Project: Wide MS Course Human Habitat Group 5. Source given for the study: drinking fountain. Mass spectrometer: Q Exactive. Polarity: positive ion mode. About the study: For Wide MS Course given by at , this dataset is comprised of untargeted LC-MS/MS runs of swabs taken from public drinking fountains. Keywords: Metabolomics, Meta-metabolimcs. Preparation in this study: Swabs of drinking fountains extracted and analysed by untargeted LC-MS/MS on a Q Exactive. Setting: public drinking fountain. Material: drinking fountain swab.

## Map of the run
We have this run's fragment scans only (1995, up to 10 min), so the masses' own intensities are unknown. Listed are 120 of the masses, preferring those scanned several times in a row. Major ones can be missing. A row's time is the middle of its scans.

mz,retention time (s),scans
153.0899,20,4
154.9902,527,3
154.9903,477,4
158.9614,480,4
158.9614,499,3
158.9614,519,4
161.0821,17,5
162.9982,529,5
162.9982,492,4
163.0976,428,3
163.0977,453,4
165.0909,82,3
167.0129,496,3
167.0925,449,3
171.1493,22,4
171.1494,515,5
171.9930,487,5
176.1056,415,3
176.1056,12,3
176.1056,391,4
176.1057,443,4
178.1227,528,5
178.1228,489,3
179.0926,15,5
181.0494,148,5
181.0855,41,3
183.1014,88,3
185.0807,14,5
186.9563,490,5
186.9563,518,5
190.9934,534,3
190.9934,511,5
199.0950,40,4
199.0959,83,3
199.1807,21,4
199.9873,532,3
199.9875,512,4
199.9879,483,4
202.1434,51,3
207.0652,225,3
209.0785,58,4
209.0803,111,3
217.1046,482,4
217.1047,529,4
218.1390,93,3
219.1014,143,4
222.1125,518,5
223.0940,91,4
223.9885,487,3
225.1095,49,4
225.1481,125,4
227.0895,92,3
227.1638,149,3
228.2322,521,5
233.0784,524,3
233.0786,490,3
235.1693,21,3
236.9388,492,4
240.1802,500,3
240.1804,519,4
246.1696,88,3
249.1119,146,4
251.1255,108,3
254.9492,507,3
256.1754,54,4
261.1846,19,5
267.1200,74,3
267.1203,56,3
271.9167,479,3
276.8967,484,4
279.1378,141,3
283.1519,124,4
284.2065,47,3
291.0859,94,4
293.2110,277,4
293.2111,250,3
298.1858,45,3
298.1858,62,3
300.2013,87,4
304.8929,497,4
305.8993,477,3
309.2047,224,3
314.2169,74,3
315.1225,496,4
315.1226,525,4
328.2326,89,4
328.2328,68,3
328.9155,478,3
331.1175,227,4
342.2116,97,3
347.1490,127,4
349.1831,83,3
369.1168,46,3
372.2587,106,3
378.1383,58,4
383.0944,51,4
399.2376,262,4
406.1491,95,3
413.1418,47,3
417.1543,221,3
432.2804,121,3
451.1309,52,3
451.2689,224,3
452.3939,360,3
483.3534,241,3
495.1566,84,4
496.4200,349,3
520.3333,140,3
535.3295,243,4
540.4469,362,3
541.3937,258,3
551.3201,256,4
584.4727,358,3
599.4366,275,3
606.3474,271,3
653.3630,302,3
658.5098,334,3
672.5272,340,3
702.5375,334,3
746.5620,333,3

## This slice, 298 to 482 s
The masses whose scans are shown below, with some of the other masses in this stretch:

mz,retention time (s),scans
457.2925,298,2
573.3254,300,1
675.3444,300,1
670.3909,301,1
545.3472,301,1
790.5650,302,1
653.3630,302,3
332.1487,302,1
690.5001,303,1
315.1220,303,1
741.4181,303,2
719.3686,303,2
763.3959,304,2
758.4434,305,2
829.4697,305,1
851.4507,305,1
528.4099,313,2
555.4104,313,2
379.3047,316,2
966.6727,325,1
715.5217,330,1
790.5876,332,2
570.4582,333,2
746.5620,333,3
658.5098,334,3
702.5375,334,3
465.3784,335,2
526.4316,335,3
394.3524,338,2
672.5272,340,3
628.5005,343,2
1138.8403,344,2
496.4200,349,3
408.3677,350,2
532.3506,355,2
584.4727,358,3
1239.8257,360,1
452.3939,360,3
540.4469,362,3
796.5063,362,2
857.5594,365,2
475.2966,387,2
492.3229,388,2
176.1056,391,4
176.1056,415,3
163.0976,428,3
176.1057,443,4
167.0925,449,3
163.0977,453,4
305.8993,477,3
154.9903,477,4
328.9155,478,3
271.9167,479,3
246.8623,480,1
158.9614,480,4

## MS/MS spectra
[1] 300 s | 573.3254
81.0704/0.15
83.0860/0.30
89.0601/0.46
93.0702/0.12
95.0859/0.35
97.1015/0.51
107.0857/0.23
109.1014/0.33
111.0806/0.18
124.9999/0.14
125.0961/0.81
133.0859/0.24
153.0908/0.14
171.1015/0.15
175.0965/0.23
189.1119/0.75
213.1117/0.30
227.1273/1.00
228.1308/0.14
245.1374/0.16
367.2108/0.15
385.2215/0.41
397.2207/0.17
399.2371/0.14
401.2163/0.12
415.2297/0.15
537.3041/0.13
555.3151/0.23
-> Neutral losses: H2O to 555.3151, 2 H2O to 537.3041. Ranked ion formulas (unconfirmed): C29H49O11+ 0.84. Assuming C29H49O11+: assigned ions: 555.3151 C29H47O10+, 537.3041 C29H45O9+, 401.2163 C20H33O8+, 399.2371 C21H35O7+, 397.2207 C21H33O7+, 385.2215 C20H33O7+, 367.2108 C20H31O6+, 245.1374 C12H21O5+, 227.1273 C12H19O4+, 213.1117 C11H17O4+, 189.1119 C9H17O4+, 175.0965 C8H15O4+, 171.1015 C9H15O3+, 153.0908 C9H13O2+, 125.0961 C8H13O+, 111.0806 C7H11O+, 109.1014 C8H13+, 107.0857 C8H11+, 97.1015 C7H13+, 95.0859 C7H11+, 93.0702 C7H9+, 89.0601 C4H9O2+, 83.0860 C6H11+, 81.0704 C6H9+. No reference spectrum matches.

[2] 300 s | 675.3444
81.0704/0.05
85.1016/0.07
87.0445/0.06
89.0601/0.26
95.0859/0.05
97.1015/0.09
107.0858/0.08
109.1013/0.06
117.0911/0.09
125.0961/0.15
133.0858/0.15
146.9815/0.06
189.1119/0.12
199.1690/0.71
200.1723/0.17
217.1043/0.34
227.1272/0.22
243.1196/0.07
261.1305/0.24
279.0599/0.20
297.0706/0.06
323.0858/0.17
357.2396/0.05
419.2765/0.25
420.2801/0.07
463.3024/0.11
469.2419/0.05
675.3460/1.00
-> By mass alone: 125.0961 C8H13O+, 117.0911 C6H13O2+, 109.1013 C8H13+, 107.0858 C8H11+, 97.1015 C7H13+, 95.0859 C7H11+, 89.0601 C4H9O2+, 87.0445 C4H7O2+, 85.1016 C6H13+, 81.0704 C6H9+. Possible markers: 89.0601 (polyethylene glycol unit). No confident formula. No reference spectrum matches.

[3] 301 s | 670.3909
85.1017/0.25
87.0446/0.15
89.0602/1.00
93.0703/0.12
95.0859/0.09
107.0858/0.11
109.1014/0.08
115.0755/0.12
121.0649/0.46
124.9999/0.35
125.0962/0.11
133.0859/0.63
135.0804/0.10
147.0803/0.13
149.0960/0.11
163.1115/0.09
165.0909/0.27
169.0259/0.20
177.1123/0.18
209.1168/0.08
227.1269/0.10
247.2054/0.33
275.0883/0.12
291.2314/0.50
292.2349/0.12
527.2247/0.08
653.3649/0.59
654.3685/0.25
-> Tentative composition C31H61NO12P+. Estimated probability 0.59.
Ranked candidates for C31H57O12P [M+NH4]+: CCCCCCCCCc1ccc(OCCOCCOCCOCCOCCOCCOCCOCCOP(=O)(O)O)cc1 (0.47); something else (0.53)
Annotated peaks: 653.3649 C31H58O12P+ (NH3 lost); 527.2247 C22H40O12P+; 291.2314 C19H31O2+; 275.0883 C8H20O8P+; 247.2054 C17H27O+; 227.1269 C12H19O4+; 209.1168 C12H17O3+; 169.0259 C4H10O5P+; 165.0909 C10H13O2+; 163.1115 C11H15O+; 149.0960 C10H13O+; 147.0803 C10H11O+; 135.0804 C9H11O+; 125.0962 C8H13O+; 124.9999 C2H6O4P+; 121.0649 C8H9O+; 115.0755 C6H11O2+; 109.1014 C8H13+; 107.0858 C8H11+; 95.0859 C7H11+; 93.0703 C7H9+; 89.0602 C4H9O2+; 87.0446 C4H7O2+; 85.1017 C6H13+

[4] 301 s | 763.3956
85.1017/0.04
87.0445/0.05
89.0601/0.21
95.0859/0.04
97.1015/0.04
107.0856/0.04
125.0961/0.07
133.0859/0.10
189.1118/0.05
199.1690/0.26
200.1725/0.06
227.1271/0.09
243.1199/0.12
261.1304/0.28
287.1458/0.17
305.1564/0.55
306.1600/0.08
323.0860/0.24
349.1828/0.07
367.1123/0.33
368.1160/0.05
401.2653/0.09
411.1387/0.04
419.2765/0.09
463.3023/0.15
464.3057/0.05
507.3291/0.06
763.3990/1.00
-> Tentative composition C35H65NaO14P+. This ion alone may not settle the call. Estimated probability 0.69.
Annotated peaks: 763.3990 C35H65NaO14P+ (precursor); 507.3291 C27H48NaO7+; 463.3023 C25H44NaO6+; 419.2765 C23H40NaO5+; 349.1828 C14H30NaO8+; 305.1564 C12H26NaO7+; 287.1458 C12H24NaO6+; 261.1304 C10H22NaO6+; 243.1199 C10H20NaO5+; 227.1271 C12H19O4+; 199.1690 C12H23O2+; 189.1118 C9H17O4+; 125.0961 C8H13O+; 107.0856 C8H11+; 97.1015 C7H13+; 95.0859 C7H11+; 89.0601 C4H9O2+; 87.0445 C4H7O2+; 85.1017 C6H13+

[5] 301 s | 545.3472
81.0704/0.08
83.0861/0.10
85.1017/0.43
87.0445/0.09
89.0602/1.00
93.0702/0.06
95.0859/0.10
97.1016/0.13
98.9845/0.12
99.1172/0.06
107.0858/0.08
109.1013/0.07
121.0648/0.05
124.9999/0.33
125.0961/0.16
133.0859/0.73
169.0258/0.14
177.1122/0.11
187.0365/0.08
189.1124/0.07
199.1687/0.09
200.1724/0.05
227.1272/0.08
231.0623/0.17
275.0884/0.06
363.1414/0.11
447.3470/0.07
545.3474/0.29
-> By mass alone: 125.0961 C8H13O+, 121.0648 C8H9O+, 109.1013 C8H13+, 107.0858 C8H11+, 99.1172 C7H15+, 97.1016 C7H13+, 95.0859 C7H11+, 93.0702 C7H9+, 89.0602 C4H9O2+, 87.0445 C4H7O2+, 85.1017 C6H13+, 83.0861 C6H11+, 81.0704 C6H9+. Possible markers: 89.0602 (polyethylene glycol unit). No confident formula. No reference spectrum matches.

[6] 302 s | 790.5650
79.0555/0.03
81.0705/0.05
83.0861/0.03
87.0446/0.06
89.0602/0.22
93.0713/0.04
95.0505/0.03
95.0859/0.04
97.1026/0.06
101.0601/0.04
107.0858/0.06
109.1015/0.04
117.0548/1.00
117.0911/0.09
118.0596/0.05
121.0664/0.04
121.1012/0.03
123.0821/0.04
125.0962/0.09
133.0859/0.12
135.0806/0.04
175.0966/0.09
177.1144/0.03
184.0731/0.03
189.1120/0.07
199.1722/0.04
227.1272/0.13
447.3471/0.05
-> By mass alone: 125.0962 C8H13O+, 117.0911 C6H13O2+, 117.0548 C5H9O3+, 107.0858 C8H11+, 89.0602 C4H9O2+, 87.0446 C4H7O2+. Possible markers: 89.0602 (polyethylene glycol unit). No confident formula. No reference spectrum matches.

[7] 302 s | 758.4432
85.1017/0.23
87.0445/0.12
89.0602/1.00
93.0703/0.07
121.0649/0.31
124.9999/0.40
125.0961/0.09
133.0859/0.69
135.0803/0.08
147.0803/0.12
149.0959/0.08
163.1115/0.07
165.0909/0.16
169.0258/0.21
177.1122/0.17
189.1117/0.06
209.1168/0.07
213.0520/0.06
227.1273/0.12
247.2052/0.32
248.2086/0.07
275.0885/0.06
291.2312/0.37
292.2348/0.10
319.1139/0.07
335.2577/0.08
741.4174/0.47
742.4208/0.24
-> Tentatively CCCCCCCCCc1ccc(OCCOCCOCCOCCOCCOCCOCCOCCOCCOCCOP(=O)(O)O)cc1 or a related isomer (C35H65O14P, [M+NH4]+). Estimated probability 0.51.
Ranked candidates for C35H65O14P [M+NH4]+: CCCCCCCCCc1ccc(OCCOCCOCCOCCOCCOCCOCCOCCOCCOCCOP(=O)(O)O)cc1 (0.34); CCCCCCCCCc1ccccc1OCCOCCOCCOCCOCCOCCOCCOCCOCCOCCOP(=O)(O)O (0.15); something else (0.51)
Annotated peaks: 741.4174 C35H66O14P+ (NH3 lost); 335.2577 C21H35O3+; 319.1139 C10H24O9P+; 291.2312 C19H31O2+; 275.0885 C8H20O8P+; 247.2052 C17H27O+; 227.1273 C12H19O4+; 213.0520 C6H14O6P+; 209.1168 C12H17O3+; 189.1117 C9H17O4+; 169.0258 C4H10O5P+; 165.0909 C10H13O2+; 163.1115 C11H15O+; 149.0959 C10H13O+; 147.0803 C10H11O+; 135.0803 C9H11O+; 125.0961 C8H13O+; 124.9999 C2H6O4P+; 121.0649 C8H9O+; 93.0703 C7H9+; 89.0602 C4H9O2+; 87.0445 C4H7O2+; 85.1017 C6H13+

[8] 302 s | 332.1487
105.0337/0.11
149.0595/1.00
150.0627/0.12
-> [M+NH4]+ of C18H18O5, probably Diethylene glycol dibenzoate, O=C(OCCOCCOC(=O)c1ccccc1)c1ccccc1. Estimated probability 0.86. Likely class: Benzene and substituted derivatives.
Ranked candidates for C18H18O5 [M+NH4]+: Diethylene glycol dibenzoate, O=C(OCCOCCOC(=O)c1ccccc1)c1ccccc1 (0.86); something else (0.14)
Annotated peaks: 149.0595 C9H9O2+ (piece *CCOC(=O)c1ccccc1); 105.0337 C7H5O+ benzoyl

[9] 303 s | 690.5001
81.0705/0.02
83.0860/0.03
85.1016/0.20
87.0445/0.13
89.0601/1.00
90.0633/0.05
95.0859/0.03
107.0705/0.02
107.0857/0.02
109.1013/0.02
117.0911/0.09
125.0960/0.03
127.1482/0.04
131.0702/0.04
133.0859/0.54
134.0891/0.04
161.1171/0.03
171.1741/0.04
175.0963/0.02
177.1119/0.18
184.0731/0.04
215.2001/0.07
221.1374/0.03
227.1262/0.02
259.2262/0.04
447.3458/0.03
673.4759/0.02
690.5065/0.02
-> [M+NH4]+ of C33H68O13; best candidate, uncertain: CCCCCCCCCOCCOCCOCCOCCOCCOCCOCCOCCOCCOCCOCCOCCO. Estimated probability 0.51. Likely class: Organooxygen compounds.
Ranked candidates for C33H68O13 [M+NH4]+: CCCCCCCCCOCCOCCOCCOCCOCCOCCOCCOCCOCCOCCOCCOCCO (0.51); something else (0.49)
Annotated peaks: 690.5065 C33H72NO13+ (precursor); 259.2262 C15H31O3+; 215.2001 C13H27O2+; 117.0911 C6H13O2+; 89.0601 C4H9O2+; 87.0445 C4H7O2+; 85.1016 C6H13+

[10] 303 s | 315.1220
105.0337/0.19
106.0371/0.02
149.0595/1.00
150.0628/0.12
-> Comes out with scan 8, and the two masses fit one molecule, C18H18O5, as [M+NH4]+ there and [M+H]+ here. Likely Diethylene glycol dibenzoate, O=C(OCCOCCOC(=O)c1ccccc1)c1ccccc1 or a close isomer (C18H18O5, [M+H]+). Estimated probability 0.89.
Ranked candidates for C18H18O5 [M+H]+: Diethylene glycol dibenzoate, O=C(OCCOCCOC(=O)c1ccccc1)c1ccccc1 (0.42); something else (0.58)
Annotated peaks: 149.0595 C9H9O2+; 105.0337 C7H5O+

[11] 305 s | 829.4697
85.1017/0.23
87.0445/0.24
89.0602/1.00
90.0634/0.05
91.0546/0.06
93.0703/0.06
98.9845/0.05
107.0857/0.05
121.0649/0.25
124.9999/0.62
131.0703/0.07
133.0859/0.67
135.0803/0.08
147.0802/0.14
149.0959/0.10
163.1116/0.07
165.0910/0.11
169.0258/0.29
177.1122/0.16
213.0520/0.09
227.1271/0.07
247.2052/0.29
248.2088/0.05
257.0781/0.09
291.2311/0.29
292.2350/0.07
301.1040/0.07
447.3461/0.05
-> Tentative composition C39H74O16P+. This ion alone may not settle the call. Estimated probability 0.70.
Annotated peaks: 447.3461 C28H47O4+; 301.1040 C10H22O8P+; 291.2311 C19H31O2+; 257.0781 C8H18O7P+; 247.2052 C17H27O+; 227.1271 C12H19O4+; 213.0520 C6H14O6P+; 169.0258 C4H10O5P+; 165.0910 C10H13O2+; 163.1116 C11H15O+; 149.0959 C10H13O+; 147.0802 C10H11O+; 135.0803 C9H11O+; 131.0703 C6H11O3+; 124.9999 C2H6O4P+; 121.0649 C8H9O+; 107.0857 C8H11+; 98.9845 H4O4P+; 93.0703 C7H9+; 91.0546 C7H7+; 89.0602 C4H9O2+; 87.0445 C4H7O2+; 85.1017 C6H13+

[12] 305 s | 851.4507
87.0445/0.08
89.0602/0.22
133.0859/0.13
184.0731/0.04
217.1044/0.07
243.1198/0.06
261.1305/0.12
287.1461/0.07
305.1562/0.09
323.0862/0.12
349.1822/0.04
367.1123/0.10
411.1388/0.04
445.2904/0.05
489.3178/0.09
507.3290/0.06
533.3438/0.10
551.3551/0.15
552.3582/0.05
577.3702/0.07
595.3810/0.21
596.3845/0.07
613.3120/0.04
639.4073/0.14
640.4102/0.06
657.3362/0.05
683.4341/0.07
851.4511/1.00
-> Tentative composition C39H73NaO16P+. This ion alone may not settle the call. Estimated probability 0.70.
Annotated peaks: 851.4511 C39H73NaO16P+ (precursor); 657.3362 C31H55NaO11P+; 639.4073 C33H60NaO10+; 613.3120 C29H51NaO10P+; 595.3810 C31H56NaO9+; 551.3551 C29H52NaO8+; 507.3290 C27H48NaO7+; 445.2904 C34H37+; 349.1822 C14H30NaO8+; 305.1562 C12H26NaO7+; 287.1461 C12H24NaO6+; 261.1305 C10H22NaO6+; 243.1198 C10H20NaO5+; 217.1044 C8H18NaO5+; 89.0602 C4H9O2+; 87.0445 C4H7O2+

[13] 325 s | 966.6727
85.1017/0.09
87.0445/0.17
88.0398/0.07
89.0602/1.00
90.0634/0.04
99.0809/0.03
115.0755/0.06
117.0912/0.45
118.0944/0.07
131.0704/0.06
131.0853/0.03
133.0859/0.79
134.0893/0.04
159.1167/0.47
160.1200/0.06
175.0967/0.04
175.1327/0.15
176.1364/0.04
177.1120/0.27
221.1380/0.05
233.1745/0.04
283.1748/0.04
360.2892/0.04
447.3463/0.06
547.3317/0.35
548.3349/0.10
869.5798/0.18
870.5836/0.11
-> By mass alone: 159.1167 C12H15+, 131.0704 C6H11O3+, 117.0912 C6H13O2+, 115.0755 C6H11O2+, 89.0602 C4H9O2+, 88.0398 C3H6NO2+, 87.0445 C4H7O2+, 85.1017 C6H13+. Possible markers: 89.0602 (polyethylene glycol unit). No confident formula. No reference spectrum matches.

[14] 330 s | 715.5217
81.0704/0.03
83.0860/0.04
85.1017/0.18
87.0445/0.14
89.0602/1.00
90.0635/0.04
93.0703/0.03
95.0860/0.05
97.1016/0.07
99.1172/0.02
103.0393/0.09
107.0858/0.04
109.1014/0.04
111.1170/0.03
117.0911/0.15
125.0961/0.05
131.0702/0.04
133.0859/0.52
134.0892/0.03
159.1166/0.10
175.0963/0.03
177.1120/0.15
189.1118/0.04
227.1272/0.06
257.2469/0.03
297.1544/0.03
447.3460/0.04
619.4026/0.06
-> C36H75O13+; most likely C36H74O13 as [M+H]+. No structure assigned. Estimated probability 0.77. Likely class: Organooxygen compounds. A better scan would help confirm this.
Annotated peaks: 227.1272 C12H19O4+; 189.1118 C9H17O4+; 159.1166 C12H15+; 131.0702 C6H11O3+; 125.0961 C8H13O+; 117.0911 C6H13O2+; 109.1014 C8H13+; 103.0393 C4H7O3+; 97.1016 C7H13+; 95.0860 C7H11+; 89.0602 C4H9O2+; 87.0445 C4H7O2+; 85.1017 C6H13+; 83.0860 C6H11+

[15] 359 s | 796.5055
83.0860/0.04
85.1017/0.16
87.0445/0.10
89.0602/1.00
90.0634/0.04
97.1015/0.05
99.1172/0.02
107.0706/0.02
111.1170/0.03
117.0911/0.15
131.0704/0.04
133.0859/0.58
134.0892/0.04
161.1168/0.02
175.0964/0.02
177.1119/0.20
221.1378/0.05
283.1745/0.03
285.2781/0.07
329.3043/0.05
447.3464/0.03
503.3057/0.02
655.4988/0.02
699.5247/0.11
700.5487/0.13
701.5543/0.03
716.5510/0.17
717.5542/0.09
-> Tentatively CCCCCCCCCCCCCCOCCOCCOCCOCCOCCOCCOCCOCCOCCOCCOCCOS(=O)(=O)O or a related isomer (C36H74O15S, [M+NH4]+). Estimated probability 0.56.
Annotated peaks: 699.5247 C36H75O12+ (H3NO3S lost); 329.3043 C20H41O3+; 285.2781 C18H37O2+; 221.1378 C10H21O5+; 117.0911 C6H13O2+; 97.1015 C7H13+; 89.0602 C4H9O2+; 87.0445 C4H7O2+; 85.1017 C6H13+; 83.0860 C6H11+

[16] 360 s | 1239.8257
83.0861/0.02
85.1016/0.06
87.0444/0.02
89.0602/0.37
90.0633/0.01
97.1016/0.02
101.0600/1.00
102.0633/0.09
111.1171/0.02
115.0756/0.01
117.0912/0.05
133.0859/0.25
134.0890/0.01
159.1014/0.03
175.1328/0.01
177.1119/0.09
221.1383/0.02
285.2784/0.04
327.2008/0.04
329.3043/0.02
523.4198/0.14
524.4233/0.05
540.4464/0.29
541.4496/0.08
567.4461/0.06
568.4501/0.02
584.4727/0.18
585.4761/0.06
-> By mass alone: 117.0912 C6H13O2+, 101.0600 C5H9O2+, 89.0602 C4H9O2+, 85.1016 C6H13+. Possible markers: 89.0602 (polyethylene glycol unit). No confident formula. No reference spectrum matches.

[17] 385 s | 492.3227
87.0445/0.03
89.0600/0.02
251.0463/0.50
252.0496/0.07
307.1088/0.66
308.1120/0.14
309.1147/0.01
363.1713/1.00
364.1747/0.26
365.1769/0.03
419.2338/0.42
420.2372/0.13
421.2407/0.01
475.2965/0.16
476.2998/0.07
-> [M+NH4]+ of C28H43O4P; best candidate, uncertain: bis(2,4-ditert-butylphenyl) hydrogen phosphate, CC(C)(C)c1ccc(OP(=O)(O)Oc2ccc(C(C)(C)C)cc2C(C)(C)C)c(C(C)(C)C)c1. Estimated probability 0.64. Likely class: Organic phosphoric acids and derivatives.
Ranked candidates for C28H43O4P [M+NH4]+: bis(2,4-ditert-butylphenyl) hydrogen phosphate, CC(C)(C)c1ccc(OP(=O)(O)Oc2ccc(C(C)(C)C)cc2C(C)(C)C)c(C(C)(C)C)c1 (0.64); bis(2,6-ditert-butylphenyl) hydrogen phosphate, CC(C)(C)c1cccc(C(C)(C)C)c1OP(=O)(O)Oc1c(C(C)(C)C)cccc1C(C)(C)C (0.04); bis(3,5-ditert-butylphenyl) hydrogen phosphate, CC(C)(C)c1cc(OP(=O)(O)Oc2cc(C(C)(C)C)cc(C(C)(C)C)c2)cc(C(C)(C)C)c1 (0.03); something else (0.29)
Annotated peaks: 475.2965 C28H44O4P+ (NH3 lost); 419.2338 C24H36O4P+ (C4H11N lost); 363.1713 C20H28O4P+; 307.1088 C16H20O4P+; 251.0463 C12H12O4P+

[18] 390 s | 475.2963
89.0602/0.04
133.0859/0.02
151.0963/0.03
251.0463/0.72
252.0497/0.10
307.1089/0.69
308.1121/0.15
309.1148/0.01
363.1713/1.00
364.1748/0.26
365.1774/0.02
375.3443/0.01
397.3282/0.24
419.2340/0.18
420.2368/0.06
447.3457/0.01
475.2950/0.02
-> Appears at about the same time as scan 17, and together they fit one molecule, C28H43O4P, as [M+NH4]+ there and [M+H]+ here. The ion is then C28H44O4P+.
Annotated peaks: 475.2950 C28H44O4P+ (precursor); 419.2340 C24H36O4P+ (C4H8 lost); 363.1713 C20H28O4P+; 307.1089 C16H20O4P+; 251.0463 C12H12O4P+

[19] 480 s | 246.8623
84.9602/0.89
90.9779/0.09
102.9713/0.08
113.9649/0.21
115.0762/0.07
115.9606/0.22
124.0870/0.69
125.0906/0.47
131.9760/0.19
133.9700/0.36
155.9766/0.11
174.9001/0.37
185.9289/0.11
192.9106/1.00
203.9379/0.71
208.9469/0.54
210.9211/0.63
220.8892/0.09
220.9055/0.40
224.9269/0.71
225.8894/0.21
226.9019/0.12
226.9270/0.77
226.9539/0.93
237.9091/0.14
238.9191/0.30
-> Likely inorganic or metal-containing ion. Estimated probability 0.80.

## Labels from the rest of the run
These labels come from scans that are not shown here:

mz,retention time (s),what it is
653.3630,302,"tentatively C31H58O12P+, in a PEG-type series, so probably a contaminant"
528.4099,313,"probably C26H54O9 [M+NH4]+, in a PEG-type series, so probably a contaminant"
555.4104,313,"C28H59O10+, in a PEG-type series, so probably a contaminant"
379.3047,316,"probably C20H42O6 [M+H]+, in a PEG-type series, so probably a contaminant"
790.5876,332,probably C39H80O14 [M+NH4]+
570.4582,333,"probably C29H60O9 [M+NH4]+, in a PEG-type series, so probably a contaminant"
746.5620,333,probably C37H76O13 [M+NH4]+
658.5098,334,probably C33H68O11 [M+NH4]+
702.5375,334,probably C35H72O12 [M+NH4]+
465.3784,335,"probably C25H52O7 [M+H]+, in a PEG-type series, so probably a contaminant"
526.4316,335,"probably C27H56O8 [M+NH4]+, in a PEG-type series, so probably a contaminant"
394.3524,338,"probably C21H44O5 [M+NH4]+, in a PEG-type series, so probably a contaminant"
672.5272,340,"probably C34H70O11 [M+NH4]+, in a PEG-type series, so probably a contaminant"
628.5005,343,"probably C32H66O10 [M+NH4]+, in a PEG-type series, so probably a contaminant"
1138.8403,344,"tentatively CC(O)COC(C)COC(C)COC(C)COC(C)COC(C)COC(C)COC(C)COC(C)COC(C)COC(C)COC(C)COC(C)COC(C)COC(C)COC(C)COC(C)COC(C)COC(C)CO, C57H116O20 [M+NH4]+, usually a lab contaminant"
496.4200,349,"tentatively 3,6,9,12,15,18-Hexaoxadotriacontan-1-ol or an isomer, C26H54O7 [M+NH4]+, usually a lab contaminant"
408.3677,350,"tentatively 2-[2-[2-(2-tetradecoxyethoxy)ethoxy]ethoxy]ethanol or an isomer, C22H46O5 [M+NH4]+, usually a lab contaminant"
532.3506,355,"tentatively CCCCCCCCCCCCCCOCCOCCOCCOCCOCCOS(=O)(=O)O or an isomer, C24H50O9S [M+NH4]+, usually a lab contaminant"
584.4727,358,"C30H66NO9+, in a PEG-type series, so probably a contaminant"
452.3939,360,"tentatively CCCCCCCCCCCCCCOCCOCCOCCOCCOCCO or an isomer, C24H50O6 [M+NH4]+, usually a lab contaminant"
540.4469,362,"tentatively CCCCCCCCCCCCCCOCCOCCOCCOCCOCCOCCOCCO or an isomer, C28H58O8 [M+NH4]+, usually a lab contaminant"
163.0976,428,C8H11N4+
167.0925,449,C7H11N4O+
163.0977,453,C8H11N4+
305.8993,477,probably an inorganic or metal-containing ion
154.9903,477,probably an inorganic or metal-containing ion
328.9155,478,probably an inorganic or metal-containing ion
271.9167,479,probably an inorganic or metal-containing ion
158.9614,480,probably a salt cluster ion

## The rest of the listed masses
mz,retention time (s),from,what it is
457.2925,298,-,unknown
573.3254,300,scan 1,unknown
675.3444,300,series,"likely a PEG-type polymer or detergent, one of a series with steps of C2H4O"
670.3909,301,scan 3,"tentatively C31H61NO12P+, in a PEG-type series, so probably a contaminant"
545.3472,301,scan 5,unknown
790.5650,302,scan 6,unknown
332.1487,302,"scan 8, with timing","probably [M+NH4]+ of the molecule that gives 315.1220 (likely Diethylene glycol dibenzoate or an isomer), usually a lab contaminant"
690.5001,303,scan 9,"tentatively CCCCCCCCCOCCOCCOCCOCCOCCOCCOCCOCCOCCOCCOCCOCCO, C33H68O13 [M+NH4]+, usually a lab contaminant"
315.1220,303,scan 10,"likely Diethylene glycol dibenzoate or an isomer, C18H18O5 [M+H]+, usually a lab contaminant"
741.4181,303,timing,"probably [M+H]+ of the molecule that gives 758.4434 (C35H65O14P), usually a lab contaminant"
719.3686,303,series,"likely a PEG-type polymer or detergent, one of a series with steps of C2H4O"
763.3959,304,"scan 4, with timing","probably [M+Na]+ of the molecule that gives 758.4434 (C35H65O14P), usually a lab contaminant"
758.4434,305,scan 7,"tentatively CCCCCCCCCc1ccc(OCCOCCOCCOCCOCCOCCOCCOCCOCCOCCOP(=O)(O)O)cc1 or an isomer, C35H65O14P [M+NH4]+, usually a lab contaminant"
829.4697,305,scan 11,"tentatively C39H74O16P+, in a PEG-type series, so probably a contaminant"
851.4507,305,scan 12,"tentatively C39H73NaO16P+, in a PEG-type series, so probably a contaminant"
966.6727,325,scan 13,unknown
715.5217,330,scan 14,probably C36H74O13 [M+H]+
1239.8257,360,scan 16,unknown
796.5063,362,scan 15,"tentatively CCCCCCCCCCCCCCOCCOCCOCCOCCOCCOCCOCCOCCOCCOCCOCCOS(=O)(=O)O or an isomer, C36H74O15S [M+NH4]+, usually a lab contaminant"
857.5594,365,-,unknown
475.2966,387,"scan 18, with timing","probably [M+H]+ of the molecule that gives 492.3229 (C28H43O4P), usually a lab contaminant"
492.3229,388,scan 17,"tentatively bis(2,4-ditert-butylphenyl) hydrogen phosphate, C28H43O4P [M+NH4]+, usually a lab contaminant"
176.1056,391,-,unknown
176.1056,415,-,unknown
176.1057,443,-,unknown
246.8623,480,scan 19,probably an inorganic or metal-containing ion

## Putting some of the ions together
- At 303 s, 2 masses probably come from one molecule, likely Diethylene glycol dibenzoate or an isomer (C18H18O5), usually a lab contaminant: 315.1220 [M+H]+ and 332.1487 [M+NH4]+.
- At 305 s, 3 masses probably come from one molecule, tentatively CCCCCCCCCc1ccc(OCCOCCOCCOCCOCCOCCOCCOCCOCCOCCOP(=O)(O)O)cc1 or an isomer (C35H65O14P), usually a lab contaminant: 758.4434 [M+NH4]+, 741.4181 [M+H]+ and 763.3959 [M+Na]+.
- At 388 s, 2 masses probably come from one molecule, tentatively bis(2,4-ditert-butylphenyl) hydrogen phosphate (C28H43O4P), usually a lab contaminant: 492.3229 [M+NH4]+ and 475.2966 [M+H]+.